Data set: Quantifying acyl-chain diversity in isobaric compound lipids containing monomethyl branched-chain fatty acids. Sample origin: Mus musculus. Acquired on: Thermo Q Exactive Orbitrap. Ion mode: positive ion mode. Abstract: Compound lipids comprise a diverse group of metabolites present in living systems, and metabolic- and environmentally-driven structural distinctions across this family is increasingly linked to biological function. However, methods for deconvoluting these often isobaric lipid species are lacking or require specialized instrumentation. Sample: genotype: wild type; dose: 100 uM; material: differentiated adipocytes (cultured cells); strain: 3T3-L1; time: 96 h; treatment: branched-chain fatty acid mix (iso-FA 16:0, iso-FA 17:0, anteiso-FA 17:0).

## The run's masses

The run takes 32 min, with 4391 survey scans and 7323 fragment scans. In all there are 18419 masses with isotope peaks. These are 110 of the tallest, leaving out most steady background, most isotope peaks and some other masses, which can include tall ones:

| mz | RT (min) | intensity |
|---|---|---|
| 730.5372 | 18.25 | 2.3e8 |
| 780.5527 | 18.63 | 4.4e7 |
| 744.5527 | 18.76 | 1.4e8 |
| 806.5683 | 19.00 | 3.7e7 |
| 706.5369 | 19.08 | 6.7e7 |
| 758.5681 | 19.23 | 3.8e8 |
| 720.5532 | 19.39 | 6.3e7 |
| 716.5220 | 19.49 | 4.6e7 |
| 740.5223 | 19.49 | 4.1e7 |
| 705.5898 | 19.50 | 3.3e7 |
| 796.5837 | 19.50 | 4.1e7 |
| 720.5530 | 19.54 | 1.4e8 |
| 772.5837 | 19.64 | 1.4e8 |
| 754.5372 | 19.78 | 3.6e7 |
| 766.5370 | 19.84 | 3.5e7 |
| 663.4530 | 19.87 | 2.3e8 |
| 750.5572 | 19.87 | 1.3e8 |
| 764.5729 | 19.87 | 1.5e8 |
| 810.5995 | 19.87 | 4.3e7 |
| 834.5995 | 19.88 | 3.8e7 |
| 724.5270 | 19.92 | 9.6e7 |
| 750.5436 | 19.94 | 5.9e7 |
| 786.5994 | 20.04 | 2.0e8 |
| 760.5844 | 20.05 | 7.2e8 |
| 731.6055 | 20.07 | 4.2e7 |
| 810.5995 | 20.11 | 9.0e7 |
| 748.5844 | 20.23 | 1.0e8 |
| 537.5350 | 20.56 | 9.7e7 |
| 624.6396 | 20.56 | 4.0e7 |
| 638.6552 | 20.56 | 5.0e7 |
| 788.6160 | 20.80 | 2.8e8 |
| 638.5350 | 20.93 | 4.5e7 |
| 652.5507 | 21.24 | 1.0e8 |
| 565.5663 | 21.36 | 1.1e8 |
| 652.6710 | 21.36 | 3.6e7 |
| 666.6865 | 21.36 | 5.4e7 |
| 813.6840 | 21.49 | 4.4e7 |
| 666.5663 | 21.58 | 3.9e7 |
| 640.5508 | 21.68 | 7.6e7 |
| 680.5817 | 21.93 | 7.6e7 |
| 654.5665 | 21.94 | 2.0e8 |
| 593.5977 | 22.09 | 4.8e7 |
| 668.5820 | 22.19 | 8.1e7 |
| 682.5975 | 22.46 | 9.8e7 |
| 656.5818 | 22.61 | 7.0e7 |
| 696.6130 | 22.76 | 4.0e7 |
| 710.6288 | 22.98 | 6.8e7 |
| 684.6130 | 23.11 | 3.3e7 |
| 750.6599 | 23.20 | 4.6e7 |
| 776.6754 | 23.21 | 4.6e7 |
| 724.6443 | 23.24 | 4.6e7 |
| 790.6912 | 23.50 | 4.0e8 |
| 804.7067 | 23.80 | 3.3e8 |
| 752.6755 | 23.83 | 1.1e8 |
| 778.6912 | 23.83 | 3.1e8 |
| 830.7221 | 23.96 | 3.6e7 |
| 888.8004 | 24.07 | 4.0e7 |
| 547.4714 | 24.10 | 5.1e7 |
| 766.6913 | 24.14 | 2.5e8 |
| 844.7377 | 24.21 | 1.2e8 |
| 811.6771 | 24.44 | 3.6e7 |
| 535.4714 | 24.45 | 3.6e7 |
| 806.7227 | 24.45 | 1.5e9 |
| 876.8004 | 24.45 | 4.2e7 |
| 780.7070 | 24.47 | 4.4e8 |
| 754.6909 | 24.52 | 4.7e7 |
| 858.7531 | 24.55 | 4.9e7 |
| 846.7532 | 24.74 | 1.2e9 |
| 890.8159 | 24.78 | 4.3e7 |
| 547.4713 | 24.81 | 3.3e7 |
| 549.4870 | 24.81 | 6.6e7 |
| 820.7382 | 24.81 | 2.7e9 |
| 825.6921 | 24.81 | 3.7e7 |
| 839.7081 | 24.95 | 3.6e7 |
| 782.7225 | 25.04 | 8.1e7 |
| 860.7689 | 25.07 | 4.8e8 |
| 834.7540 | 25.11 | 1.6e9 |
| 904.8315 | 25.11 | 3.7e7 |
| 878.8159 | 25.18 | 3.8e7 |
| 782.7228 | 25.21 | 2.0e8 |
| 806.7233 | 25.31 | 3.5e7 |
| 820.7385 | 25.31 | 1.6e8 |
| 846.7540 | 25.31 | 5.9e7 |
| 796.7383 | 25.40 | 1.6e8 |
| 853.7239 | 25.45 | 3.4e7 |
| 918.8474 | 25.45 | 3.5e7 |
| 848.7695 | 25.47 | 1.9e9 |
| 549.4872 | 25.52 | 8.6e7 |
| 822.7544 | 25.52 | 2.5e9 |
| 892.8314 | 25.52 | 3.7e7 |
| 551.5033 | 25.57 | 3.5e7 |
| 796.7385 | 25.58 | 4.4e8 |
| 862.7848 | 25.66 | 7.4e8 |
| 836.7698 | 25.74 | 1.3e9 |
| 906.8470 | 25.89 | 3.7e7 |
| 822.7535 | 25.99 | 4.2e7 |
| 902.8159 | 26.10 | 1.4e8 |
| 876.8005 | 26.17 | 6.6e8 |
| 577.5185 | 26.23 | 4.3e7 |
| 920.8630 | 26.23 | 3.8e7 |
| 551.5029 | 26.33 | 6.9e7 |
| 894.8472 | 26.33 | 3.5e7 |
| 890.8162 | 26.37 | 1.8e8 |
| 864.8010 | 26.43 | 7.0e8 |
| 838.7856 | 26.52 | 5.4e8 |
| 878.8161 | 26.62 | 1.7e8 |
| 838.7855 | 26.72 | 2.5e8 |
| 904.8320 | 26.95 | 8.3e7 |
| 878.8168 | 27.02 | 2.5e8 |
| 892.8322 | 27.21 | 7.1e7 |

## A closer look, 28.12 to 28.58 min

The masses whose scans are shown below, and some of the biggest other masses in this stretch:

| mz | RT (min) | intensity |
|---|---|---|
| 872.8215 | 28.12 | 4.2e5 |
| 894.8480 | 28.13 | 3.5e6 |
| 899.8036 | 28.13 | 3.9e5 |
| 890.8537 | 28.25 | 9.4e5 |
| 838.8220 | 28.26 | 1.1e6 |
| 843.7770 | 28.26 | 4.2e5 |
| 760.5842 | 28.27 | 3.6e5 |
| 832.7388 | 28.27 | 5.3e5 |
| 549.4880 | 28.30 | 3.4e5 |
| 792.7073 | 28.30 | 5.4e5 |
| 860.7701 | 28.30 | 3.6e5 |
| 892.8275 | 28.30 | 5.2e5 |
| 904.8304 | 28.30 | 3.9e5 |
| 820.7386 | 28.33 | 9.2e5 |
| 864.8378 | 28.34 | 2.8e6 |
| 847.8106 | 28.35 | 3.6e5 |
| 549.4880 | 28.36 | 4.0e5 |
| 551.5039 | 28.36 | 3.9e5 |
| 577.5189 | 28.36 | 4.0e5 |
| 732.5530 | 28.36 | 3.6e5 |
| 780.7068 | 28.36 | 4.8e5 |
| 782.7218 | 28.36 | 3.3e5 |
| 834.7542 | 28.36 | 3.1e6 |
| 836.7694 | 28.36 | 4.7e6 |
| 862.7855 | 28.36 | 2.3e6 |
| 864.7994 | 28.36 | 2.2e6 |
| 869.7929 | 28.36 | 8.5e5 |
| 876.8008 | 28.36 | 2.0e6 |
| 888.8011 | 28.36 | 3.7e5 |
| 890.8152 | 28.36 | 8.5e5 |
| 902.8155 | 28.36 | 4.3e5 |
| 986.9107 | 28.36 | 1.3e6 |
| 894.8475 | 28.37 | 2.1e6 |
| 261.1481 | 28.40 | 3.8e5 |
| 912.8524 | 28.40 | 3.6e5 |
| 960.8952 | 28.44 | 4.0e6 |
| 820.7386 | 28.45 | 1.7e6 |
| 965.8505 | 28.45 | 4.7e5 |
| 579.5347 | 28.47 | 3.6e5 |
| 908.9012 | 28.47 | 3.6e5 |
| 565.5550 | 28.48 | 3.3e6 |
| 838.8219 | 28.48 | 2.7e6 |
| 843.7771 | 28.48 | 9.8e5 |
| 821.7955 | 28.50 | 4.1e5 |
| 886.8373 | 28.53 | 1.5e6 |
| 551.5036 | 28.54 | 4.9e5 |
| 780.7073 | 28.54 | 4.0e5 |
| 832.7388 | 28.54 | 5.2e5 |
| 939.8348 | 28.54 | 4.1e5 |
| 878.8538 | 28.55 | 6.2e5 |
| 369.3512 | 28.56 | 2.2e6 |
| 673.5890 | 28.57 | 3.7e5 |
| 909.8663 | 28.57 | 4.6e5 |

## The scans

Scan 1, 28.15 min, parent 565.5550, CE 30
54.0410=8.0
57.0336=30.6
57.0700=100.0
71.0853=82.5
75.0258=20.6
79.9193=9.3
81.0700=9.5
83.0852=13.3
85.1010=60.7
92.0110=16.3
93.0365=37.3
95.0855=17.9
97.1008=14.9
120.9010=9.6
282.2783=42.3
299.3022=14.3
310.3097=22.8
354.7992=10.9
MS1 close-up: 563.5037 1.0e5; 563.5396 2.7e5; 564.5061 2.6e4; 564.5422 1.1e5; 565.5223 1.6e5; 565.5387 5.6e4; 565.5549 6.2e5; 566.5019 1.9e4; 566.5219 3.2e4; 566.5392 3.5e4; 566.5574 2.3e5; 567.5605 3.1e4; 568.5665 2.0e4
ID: Candidate ion formulas, none certain: C37H73O3+ 0.80. If right, neutral C37H72O3, [M+H]+. Assuming C37H73O3+: assigned ions: 97.1008 C7H13+, 95.0855 C7H11+, 85.1010 C6H13+, 83.0852 C6H11+, 81.0700 C6H9+, 71.0853 C5H11+, 57.0700 C4H9+, 57.0336 C3H5O+.

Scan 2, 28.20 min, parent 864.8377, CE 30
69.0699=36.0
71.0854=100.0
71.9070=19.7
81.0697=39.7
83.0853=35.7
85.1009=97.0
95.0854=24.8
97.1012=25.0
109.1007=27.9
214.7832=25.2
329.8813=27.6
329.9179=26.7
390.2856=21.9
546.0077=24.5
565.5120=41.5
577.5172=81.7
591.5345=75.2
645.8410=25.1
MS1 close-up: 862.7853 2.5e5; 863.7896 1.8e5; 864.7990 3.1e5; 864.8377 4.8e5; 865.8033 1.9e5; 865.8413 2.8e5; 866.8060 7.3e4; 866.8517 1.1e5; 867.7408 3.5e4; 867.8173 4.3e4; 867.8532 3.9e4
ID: Likely formula C55H106O5 ([M+NH4]+, ion C55H110NO5+). Class: Glycerolipids.
Fragment ions: 109.1007 C8H13+ | 97.1012 C7H13+ | 95.0854 C7H11+ | 85.1009 C6H13+ | 83.0853 C6H11+ | 81.0697 C6H9+ | 71.0854 C5H11+ | 69.0699 C5H9+

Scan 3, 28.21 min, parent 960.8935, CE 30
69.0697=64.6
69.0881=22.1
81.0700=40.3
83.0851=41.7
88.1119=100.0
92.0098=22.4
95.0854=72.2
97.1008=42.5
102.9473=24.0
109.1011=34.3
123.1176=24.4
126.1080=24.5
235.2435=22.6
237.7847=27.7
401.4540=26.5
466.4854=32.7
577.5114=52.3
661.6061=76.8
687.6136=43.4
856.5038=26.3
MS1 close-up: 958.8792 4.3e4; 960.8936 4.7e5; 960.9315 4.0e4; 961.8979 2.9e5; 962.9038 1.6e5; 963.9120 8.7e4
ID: The ion is C61H118NO6+. Class: Glycerolipids.
Fragment ions: 687.6136 C44H81NO4+• | 109.1011 C8H13+ | 97.1008 C7H13+ | 95.0854 C7H11+ | 83.0851 C6H11+ | 81.0700 C6H9+ | 69.0697 C5H9+

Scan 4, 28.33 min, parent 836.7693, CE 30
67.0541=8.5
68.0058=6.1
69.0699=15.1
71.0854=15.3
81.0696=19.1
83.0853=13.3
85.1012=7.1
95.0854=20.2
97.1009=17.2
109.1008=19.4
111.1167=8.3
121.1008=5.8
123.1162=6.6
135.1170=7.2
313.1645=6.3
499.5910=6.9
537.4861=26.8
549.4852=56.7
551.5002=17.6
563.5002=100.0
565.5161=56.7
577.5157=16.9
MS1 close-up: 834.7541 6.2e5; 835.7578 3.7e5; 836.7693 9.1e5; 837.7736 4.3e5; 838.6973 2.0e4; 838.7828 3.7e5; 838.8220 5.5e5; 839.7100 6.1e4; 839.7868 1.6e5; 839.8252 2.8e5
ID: [M+NH4]+ of TG 49:1, C52H98O6 (rule-based lipid annotation). Sum composition; the individual chains are not resolved.
Fragment ions: 577.5157 C37H69O4+ | 565.5161 C36H69O4+ | 563.5002 C36H67O4+ | 551.5002 C35H67O4+ | 549.4852 C35H65O4+ | 537.4861 C34H65O4+ | 313.1645 C16H25O6+ | 135.1170 C10H15+ | 123.1162 C9H15+ | 121.1008 C9H13+ | 111.1167 C8H15+ | 109.1008 C8H13+ | 97.1009 C7H13+ | 95.0854 C7H11+ | 85.1012 C6H13+ | 83.0853 C6H11+ | 81.0696 C6H9+ | 71.0854 C5H11+ | 69.0699 C5H9+ | 67.0541 C5H7+

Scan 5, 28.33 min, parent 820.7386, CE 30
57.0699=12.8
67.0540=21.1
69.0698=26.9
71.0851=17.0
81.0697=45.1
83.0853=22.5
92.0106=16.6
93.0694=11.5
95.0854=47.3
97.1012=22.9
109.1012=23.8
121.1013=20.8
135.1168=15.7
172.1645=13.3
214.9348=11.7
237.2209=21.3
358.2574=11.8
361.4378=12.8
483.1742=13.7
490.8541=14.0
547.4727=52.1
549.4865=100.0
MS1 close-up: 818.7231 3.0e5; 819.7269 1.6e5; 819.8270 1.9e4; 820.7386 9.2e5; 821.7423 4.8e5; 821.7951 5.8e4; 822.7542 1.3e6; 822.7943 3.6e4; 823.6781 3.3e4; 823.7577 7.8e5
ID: Level 3: TG 48:2 | C51H94O6 | [M+NH4]+.
Fragment ions: 549.4865 C35H65O4+ | 547.4727 C35H63O4+ | 358.2574 C19H36NO5+ | 237.2209 C16H29O+ | 135.1168 C10H15+ | 121.1013 C9H13+ | 109.1012 C8H13+ | 97.1012 C7H13+ | 95.0854 C7H11+ | 93.0694 C7H9+ | 83.0853 C6H11+ | 81.0697 C6H9+ | 71.0851 C5H11+ | 69.0698 C5H9+ | 67.0540 C5H7+ | 57.0699 C4H9+

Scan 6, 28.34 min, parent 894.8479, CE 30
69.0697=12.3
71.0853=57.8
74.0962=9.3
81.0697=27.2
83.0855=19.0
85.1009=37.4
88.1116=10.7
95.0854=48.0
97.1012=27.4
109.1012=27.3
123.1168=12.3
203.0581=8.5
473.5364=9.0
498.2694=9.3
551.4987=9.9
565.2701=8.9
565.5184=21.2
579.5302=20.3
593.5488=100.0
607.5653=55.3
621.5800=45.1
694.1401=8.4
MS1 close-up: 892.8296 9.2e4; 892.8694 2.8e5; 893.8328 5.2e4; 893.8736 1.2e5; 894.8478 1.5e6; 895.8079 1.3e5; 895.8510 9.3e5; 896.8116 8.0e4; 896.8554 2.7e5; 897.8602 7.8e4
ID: The ion is C56H112NO6+. Class: Glycerolipids.
Fragment ions: 621.5800 C40H77O4+ | 607.5653 C39H75O4+ | 593.5488 C38H73O4+ | 565.5184 C36H69O4+ | 123.1168 C9H15+ | 109.1012 C8H13+ | 97.1012 C7H13+ | 95.0854 C7H11+ | 85.1009 C6H13+ | 83.0855 C6H11+ | 81.0697 C6H9+ | 71.0853 C5H11+ | 69.0697 C5H9+

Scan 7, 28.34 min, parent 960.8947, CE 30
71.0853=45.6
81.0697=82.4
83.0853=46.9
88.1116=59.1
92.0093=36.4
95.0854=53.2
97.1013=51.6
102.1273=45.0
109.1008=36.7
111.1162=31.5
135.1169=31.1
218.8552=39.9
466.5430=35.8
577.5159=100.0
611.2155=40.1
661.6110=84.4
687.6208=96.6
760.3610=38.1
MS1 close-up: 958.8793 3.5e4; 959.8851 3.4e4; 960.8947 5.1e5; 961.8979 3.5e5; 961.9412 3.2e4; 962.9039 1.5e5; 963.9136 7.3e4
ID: The ion is C61H118NO6+. Class: Glycerolipids.
Fragment ions: 661.6110 C43H81O4+ | 577.5159 C37H69O4+ | 135.1169 C10H15+ | 111.1162 C8H15+ | 109.1008 C8H13+ | 97.1013 C7H13+ | 95.0854 C7H11+ | 83.0853 C6H11+ | 81.0697 C6H9+ | 71.0853 C5H11+

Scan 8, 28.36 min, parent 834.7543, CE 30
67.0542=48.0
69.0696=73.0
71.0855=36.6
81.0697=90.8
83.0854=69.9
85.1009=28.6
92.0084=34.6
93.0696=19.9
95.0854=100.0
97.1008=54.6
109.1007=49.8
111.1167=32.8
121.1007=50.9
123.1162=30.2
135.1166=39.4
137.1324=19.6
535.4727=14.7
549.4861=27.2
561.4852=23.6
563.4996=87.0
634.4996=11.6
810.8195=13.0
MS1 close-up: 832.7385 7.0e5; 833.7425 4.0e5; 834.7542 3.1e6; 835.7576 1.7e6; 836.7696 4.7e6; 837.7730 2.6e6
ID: The ion is C52H100NO6+. Class: Glycerolipids.
Fragment ions: 561.4852 C36H65O4+ | 549.4861 C35H65O4+ | 535.4727 C34H63O4+ | 137.1324 C10H17+ | 135.1166 C10H15+ | 123.1162 C9H15+ | 121.1007 C9H13+ | 111.1167 C8H15+ | 109.1007 C8H13+ | 97.1008 C7H13+ | 95.0854 C7H11+ | 93.0696 C7H9+ | 85.1009 C6H13+ | 83.0854 C6H11+ | 81.0697 C6H9+ | 71.0855 C5H11+ | 69.0696 C5H9+ | 67.0542 C5H7+

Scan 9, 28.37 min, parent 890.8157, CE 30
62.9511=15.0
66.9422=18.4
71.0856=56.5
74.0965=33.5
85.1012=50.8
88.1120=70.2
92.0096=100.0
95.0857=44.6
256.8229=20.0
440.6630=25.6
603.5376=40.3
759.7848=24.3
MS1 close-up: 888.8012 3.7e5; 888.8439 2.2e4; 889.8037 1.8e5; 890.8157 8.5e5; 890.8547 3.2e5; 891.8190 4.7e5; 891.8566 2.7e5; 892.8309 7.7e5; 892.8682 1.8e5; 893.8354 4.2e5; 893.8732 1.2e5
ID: The ion is C56H108NO6+. Class: Glycerolipids.
Fragment ions: 95.0857 C7H11+ | 85.1012 C6H13+ | 71.0856 C5H11+

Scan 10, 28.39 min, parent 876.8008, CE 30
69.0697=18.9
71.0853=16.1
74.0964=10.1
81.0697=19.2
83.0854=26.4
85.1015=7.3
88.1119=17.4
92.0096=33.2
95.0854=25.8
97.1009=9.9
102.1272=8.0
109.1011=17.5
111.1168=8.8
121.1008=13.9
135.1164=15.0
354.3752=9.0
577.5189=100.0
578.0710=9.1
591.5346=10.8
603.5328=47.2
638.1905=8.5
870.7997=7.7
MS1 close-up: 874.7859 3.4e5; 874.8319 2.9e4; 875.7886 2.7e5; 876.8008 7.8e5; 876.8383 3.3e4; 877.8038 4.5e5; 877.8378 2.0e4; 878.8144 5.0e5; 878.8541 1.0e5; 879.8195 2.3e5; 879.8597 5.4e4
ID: The ion is C55H106NO6+. Class: Glycerolipids.
Fragment ions: 603.5328 C39H71O4+ | 591.5346 C38H71O4+ | 577.5189 C37H69O4+ | 135.1164 C10H15+ | 121.1008 C9H13+ | 111.1168 C8H15+ | 109.1011 C8H13+ | 97.1009 C7H13+ | 95.0854 C7H11+ | 85.1015 C6H13+ | 83.0854 C6H11+ | 81.0697 C6H9+ | 71.0853 C5H11+ | 69.0697 C5H9+

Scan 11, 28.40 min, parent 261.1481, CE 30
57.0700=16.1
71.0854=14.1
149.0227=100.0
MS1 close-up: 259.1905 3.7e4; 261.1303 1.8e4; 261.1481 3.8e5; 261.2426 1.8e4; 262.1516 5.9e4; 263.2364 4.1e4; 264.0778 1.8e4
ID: The ion is C16H21O3+. Class: Benzene and substituted derivatives.
Fragment ions: 149.0227 C8H5O3+ | 71.0854 C5H11+ | 57.0700 C4H9+

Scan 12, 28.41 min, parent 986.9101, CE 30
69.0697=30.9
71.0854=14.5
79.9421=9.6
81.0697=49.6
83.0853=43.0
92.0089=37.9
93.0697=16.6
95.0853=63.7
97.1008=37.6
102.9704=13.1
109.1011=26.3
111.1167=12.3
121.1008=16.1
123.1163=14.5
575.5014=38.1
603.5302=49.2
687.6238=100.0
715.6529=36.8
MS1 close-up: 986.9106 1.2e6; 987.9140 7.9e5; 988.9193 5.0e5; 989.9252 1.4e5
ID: Level 3: TG 60:3 | C63H116O6 | [M+NH4]+.
Fragment ions: 575.5014 C37H67O4+ | 123.1163 C9H15+ | 121.1008 C9H13+ | 111.1167 C8H15+ | 109.1011 C8H13+ | 97.1008 C7H13+ | 95.0853 C7H11+ | 93.0697 C7H9+ | 83.0853 C6H11+ | 81.0697 C6H9+ | 71.0854 C5H11+ | 69.0697 C5H9+

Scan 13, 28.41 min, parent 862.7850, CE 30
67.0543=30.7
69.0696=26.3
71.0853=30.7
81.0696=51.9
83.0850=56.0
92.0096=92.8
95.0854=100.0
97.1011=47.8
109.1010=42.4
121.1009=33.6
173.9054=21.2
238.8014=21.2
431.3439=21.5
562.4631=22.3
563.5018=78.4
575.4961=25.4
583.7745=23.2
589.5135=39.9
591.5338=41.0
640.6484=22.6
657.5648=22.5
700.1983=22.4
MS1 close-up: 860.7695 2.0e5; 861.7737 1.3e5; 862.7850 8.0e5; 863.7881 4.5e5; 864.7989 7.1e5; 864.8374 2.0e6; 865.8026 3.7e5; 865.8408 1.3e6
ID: Likely formula C54H100O6 ([M+NH4]+, ion C54H104NO6+). Class: Glycerolipids.
Fragment ions: 640.6484 C45H84O+• | 591.5338 C38H71O4+ | 563.5018 C36H67O4+ | 121.1009 C9H13+ | 109.1010 C8H13+ | 97.1011 C7H13+ | 95.0854 C7H11+ | 83.0850 C6H11+ | 81.0696 C6H9+ | 71.0853 C5H11+ | 69.0696 C5H9+ | 67.0543 C5H7+

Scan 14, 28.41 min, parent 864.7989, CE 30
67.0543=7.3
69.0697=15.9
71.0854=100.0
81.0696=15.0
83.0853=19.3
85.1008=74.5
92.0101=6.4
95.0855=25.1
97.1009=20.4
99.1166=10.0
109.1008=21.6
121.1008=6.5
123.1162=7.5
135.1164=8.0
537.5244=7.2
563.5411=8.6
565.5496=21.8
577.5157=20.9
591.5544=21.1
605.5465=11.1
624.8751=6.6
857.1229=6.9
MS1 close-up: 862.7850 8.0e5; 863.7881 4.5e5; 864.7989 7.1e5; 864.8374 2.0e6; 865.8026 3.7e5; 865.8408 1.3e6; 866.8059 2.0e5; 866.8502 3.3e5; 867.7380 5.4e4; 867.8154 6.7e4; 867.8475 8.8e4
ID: Tentative composition C54H106NO6+.
Fragment ions: 605.5465 C39H73O4+ | 577.5157 C37H69O4+ | 537.5244 C35H69O3+ | 135.1164 C10H15+ | 123.1162 C9H15+ | 121.1008 C9H13+ | 109.1008 C8H13+ | 99.1166 C7H15+ | 97.1009 C7H13+ | 95.0855 C7H11+ | 85.1008 C6H13+ | 83.0853 C6H11+ | 81.0696 C6H9+ | 71.0854 C5H11+ | 69.0697 C5H9+ | 67.0543 C5H7+

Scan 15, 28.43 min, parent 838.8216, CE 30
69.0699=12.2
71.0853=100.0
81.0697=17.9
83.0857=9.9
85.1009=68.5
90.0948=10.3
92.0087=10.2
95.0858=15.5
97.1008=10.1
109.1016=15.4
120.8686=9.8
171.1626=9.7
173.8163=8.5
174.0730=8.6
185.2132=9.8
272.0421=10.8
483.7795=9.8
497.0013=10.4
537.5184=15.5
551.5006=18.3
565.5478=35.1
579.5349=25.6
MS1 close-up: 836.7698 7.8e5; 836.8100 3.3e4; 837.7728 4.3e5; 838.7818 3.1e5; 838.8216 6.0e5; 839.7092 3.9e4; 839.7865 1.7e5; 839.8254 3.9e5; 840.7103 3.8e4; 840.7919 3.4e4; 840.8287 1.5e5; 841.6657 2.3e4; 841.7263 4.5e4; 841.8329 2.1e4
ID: Tentative composition C53H108NO5+.
Fragment ions: 109.1016 C8H13+ | 97.1008 C7H13+ | 95.0858 C7H11+ | 85.1009 C6H13+ | 83.0857 C6H11+ | 81.0697 C6H9+ | 71.0853 C5H11+ | 69.0699 C5H9+

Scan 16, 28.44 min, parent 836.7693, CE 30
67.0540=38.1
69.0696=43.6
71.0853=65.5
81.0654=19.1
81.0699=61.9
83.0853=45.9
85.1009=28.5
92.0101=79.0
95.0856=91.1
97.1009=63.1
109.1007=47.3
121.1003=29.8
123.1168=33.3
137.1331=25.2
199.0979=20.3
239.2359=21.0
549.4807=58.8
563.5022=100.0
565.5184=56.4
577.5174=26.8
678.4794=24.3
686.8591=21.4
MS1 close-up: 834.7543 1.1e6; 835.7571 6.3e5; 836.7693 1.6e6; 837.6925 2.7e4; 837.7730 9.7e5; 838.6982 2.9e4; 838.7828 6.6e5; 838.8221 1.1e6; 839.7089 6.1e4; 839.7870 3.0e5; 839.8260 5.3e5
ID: The ion is C52H102NO6+. Class: Glycerolipids.
Fragment ions: 577.5174 C37H69O4+ | 565.5184 C36H69O4+ | 563.5022 C36H67O4+ | 239.2359 C16H31O+ | 199.0979 C13H13NO+• | 137.1331 C10H17+ | 123.1168 C9H15+ | 121.1003 C9H13+ | 109.1007 C8H13+ | 97.1009 C7H13+ | 95.0856 C7H11+ | 85.1009 C6H13+ | 83.0853 C6H11+ | 81.0699 C6H9+ | 71.0853 C5H11+ | 69.0696 C5H9+ | 67.0540 C5H7+

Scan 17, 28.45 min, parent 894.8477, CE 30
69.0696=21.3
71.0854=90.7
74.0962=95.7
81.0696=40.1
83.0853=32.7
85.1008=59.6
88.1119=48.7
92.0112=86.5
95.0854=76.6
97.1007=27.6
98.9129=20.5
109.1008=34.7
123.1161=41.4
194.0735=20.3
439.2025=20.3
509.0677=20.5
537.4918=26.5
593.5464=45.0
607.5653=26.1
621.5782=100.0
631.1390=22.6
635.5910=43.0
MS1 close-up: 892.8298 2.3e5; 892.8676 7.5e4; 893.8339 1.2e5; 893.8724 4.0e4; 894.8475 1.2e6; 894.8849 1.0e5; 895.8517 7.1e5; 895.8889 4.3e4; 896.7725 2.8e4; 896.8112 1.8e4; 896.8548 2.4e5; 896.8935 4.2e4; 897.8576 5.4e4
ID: The ion is C56H112NO6+. Class: Glycerolipids.
Fragment ions: 621.5782 C40H77O4+ | 607.5653 C39H75O4+ | 123.1161 C9H15+ | 109.1008 C8H13+ | 97.1007 C7H13+ | 95.0854 C7H11+ | 85.1008 C6H13+ | 83.0853 C6H11+ | 81.0696 C6H9+ | 71.0854 C5H11+ | 69.0696 C5H9+

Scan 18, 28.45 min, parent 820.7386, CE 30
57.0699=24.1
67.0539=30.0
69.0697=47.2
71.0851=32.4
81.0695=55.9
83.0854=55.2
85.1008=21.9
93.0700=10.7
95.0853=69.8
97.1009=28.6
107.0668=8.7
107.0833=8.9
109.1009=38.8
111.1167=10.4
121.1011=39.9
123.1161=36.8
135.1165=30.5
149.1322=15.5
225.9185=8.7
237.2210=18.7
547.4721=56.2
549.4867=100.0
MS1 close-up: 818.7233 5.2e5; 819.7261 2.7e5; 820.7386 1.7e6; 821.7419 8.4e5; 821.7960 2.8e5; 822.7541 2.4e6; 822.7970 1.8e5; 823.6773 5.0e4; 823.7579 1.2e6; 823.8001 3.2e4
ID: triacylglycerol; TG 48:2; C51H94O6; [M+NH4]+.
Fragment ions: 549.4867 C35H65O4+ | 547.4721 C35H63O4+ | 237.2210 C16H29O+ | 149.1322 C11H17+ | 135.1165 C10H15+ | 123.1161 C9H15+ | 121.1011 C9H13+ | 111.1167 C8H15+ | 109.1009 C8H13+ | 97.1009 C7H13+ | 95.0853 C7H11+ | 93.0700 C7H9+ | 85.1008 C6H13+ | 83.0854 C6H11+ | 81.0695 C6H9+ | 71.0851 C5H11+ | 69.0697 C5H9+ | 67.0539 C5H7+ | 57.0699 C4H9+

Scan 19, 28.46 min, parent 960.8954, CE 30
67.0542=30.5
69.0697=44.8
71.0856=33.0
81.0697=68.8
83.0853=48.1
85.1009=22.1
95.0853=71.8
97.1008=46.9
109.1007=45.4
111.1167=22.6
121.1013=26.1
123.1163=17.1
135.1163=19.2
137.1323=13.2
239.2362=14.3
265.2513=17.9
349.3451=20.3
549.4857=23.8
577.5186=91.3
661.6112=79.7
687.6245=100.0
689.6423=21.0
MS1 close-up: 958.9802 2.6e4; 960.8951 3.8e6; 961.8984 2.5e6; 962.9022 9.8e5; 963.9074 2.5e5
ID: Lipid: TG 58:2 (C61H114O6, [M+NH4]+).
Fragment ions: 689.6423 C45H85O4+ | 687.6245 C45H83O4+ | 661.6112 C43H81O4+ | 577.5186 C37H69O4+ | 549.4857 C35H65O4+ | 349.3451 C24H45O+ | 265.2513 C18H33O+ | 239.2362 C16H31O+ | 137.1323 C10H17+ | 135.1163 C10H15+ | 123.1163 C9H15+ | 121.1013 C9H13+ | 111.1167 C8H15+ | 109.1007 C8H13+ | 97.1008 C7H13+ | 95.0853 C7H11+ | 85.1009 C6H13+ | 83.0853 C6H11+ | 81.0697 C6H9+ | 71.0856 C5H11+ | 69.0697 C5H9+ | 67.0542 C5H7+

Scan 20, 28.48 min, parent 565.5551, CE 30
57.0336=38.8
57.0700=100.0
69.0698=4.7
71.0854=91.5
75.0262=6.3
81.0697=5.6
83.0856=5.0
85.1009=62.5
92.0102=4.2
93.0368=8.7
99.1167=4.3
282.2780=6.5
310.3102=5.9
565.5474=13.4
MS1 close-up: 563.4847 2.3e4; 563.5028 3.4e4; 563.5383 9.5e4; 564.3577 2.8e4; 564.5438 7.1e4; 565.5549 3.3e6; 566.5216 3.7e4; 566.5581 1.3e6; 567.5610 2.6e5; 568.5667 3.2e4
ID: Formula only (level 4): C37H72O3, [M+H]+.
Fragment ions: 565.5474 precursor | 99.1167 C7H15+ | 85.1009 C6H13+ | 83.0856 C6H11+ | 81.0697 C6H9+ | 71.0854 C5H11+ | 69.0698 C5H9+ | 57.0700 C4H9+ | 57.0336 C3H5O+

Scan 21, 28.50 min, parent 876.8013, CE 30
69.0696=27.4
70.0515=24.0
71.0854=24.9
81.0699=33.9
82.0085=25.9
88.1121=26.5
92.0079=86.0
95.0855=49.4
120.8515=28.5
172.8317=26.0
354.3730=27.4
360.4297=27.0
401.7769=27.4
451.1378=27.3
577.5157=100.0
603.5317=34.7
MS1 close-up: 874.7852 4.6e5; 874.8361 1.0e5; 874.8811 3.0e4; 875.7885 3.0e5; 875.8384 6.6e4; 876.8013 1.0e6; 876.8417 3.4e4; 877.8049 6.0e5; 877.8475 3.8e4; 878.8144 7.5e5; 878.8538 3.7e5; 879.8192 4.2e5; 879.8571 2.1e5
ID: The ion is C55H106NO6+. Class: Glycerolipids.
Fragment ions: 603.5317 C39H71O4+ | 577.5157 C37H69O4+ | 354.3730 C23H48NO+ | 95.0855 C7H11+ | 81.0699 C6H9+ | 71.0854 C5H11+ | 69.0696 C5H9+

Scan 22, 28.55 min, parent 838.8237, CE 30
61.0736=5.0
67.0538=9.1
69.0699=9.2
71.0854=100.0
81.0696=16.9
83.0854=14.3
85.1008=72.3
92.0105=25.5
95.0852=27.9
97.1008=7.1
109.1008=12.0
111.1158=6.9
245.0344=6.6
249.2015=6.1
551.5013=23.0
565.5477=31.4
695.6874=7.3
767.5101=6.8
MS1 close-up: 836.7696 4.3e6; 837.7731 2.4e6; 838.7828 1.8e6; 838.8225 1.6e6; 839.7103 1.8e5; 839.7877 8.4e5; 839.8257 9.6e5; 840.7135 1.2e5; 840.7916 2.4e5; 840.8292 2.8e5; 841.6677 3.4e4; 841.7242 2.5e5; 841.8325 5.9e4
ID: Tentative composition C53H108NO5+.
Fragment ions: 695.6874 C45H91O4+ | 111.1158 C8H15+ | 109.1008 C8H13+ | 97.1008 C7H13+ | 95.0852 C7H11+ | 85.1008 C6H13+ | 83.0854 C6H11+ | 81.0696 C6H9+ | 71.0854 C5H11+ | 69.0699 C5H9+ | 67.0538 C5H7+

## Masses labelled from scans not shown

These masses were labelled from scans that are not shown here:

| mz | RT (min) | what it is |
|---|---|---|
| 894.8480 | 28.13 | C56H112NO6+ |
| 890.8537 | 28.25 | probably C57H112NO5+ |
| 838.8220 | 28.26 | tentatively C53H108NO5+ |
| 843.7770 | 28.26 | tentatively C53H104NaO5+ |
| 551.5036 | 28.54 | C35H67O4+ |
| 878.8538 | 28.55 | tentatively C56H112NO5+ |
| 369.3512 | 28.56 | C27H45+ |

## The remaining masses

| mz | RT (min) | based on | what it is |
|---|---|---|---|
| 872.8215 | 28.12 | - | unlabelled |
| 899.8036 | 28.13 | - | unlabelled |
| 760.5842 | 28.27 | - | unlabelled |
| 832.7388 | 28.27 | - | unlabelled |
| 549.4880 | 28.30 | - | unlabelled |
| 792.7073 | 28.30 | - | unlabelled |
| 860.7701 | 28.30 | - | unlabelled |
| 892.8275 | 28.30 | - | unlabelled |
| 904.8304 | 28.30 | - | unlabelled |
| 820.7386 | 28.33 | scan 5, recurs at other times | TG 48:2, C51H94O6 [M+NH4]+ (perhaps background, or a peak's tail) |
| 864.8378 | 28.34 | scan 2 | probably C55H106O5 [M+NH4]+ |
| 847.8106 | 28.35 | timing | probably [M+H]+ of the molecule that gives 864.8378 (C55H106O5) |
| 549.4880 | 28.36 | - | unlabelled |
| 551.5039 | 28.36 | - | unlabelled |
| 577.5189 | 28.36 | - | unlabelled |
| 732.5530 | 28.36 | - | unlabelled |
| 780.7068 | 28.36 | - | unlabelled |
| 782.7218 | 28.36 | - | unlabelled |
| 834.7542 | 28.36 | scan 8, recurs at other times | C52H100NO6+ (perhaps background, or a peak's tail) |
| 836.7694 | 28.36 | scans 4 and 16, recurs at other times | TG 49:1, C52H98O6 [M+NH4]+ (perhaps background, or a peak's tail) |
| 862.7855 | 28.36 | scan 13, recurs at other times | probably C54H100O6 [M+NH4]+ (perhaps background, or a peak's tail) |
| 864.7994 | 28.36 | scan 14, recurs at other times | tentatively C54H106NO6+ (perhaps background, or a peak's tail) |
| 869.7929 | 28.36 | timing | probably [M+Na]+ of the molecule that gives 864.8378 (C55H106O5) |
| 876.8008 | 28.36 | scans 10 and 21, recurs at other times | C55H106NO6+ (perhaps background, or a peak's tail) |
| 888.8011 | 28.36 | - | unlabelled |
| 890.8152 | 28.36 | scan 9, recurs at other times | C56H108NO6+ (perhaps background, or a peak's tail) |
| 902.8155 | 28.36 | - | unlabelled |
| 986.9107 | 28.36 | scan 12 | TG 60:3, C63H116O6 [M+NH4]+ |
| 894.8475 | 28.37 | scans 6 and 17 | C56H112NO6+ |
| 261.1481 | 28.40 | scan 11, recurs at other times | C16H21O3+ (perhaps background, or a peak's tail) |
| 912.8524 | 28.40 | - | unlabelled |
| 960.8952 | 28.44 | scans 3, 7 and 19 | TG 58:2, C61H114O6 [M+NH4]+ |
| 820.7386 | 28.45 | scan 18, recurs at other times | TG 48:2, C51H94O6 [M+NH4]+ (perhaps background, or a peak's tail) |
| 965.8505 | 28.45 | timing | probably [M+Na]+ of the molecule that gives 960.8952 (TG 58:2) |
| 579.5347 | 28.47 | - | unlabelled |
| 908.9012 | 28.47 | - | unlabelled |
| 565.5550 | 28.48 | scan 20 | probably C37H72O3 [M+H]+ |
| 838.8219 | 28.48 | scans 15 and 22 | tentatively C53H108NO5+, which with 821.7955 and 843.7771 fits [M+NH4]+ of C53H104O5 |
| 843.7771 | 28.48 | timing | probably [M+Na]+ of the molecule that gives 838.8219 (tentatively C53H104O5) |
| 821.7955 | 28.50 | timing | probably [M+H]+ of the molecule that gives 838.8219 (tentatively C53H104O5) |
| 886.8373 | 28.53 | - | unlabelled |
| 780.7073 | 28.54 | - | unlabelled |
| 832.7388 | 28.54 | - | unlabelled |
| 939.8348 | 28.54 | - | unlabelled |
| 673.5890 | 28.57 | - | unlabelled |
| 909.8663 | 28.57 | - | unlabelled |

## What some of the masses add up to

- At 28.34 min, 3 masses probably come from one molecule, C55H106O5: 864.8378 [M+NH4]+, 847.8106 [M+H]+ and 869.7929 [M+Na]+.
- At 28.44 min, 2 masses probably come from one molecule, TG 58:2 (C61H114O6): 960.8952 [M+NH4]+ and 965.8505 [M+Na]+.
- At 28.48 min, 3 masses probably come from one molecule, C53H104O5: 838.8219 [M+NH4]+, 821.7955 [M+H]+ and 843.7771 [M+Na]+.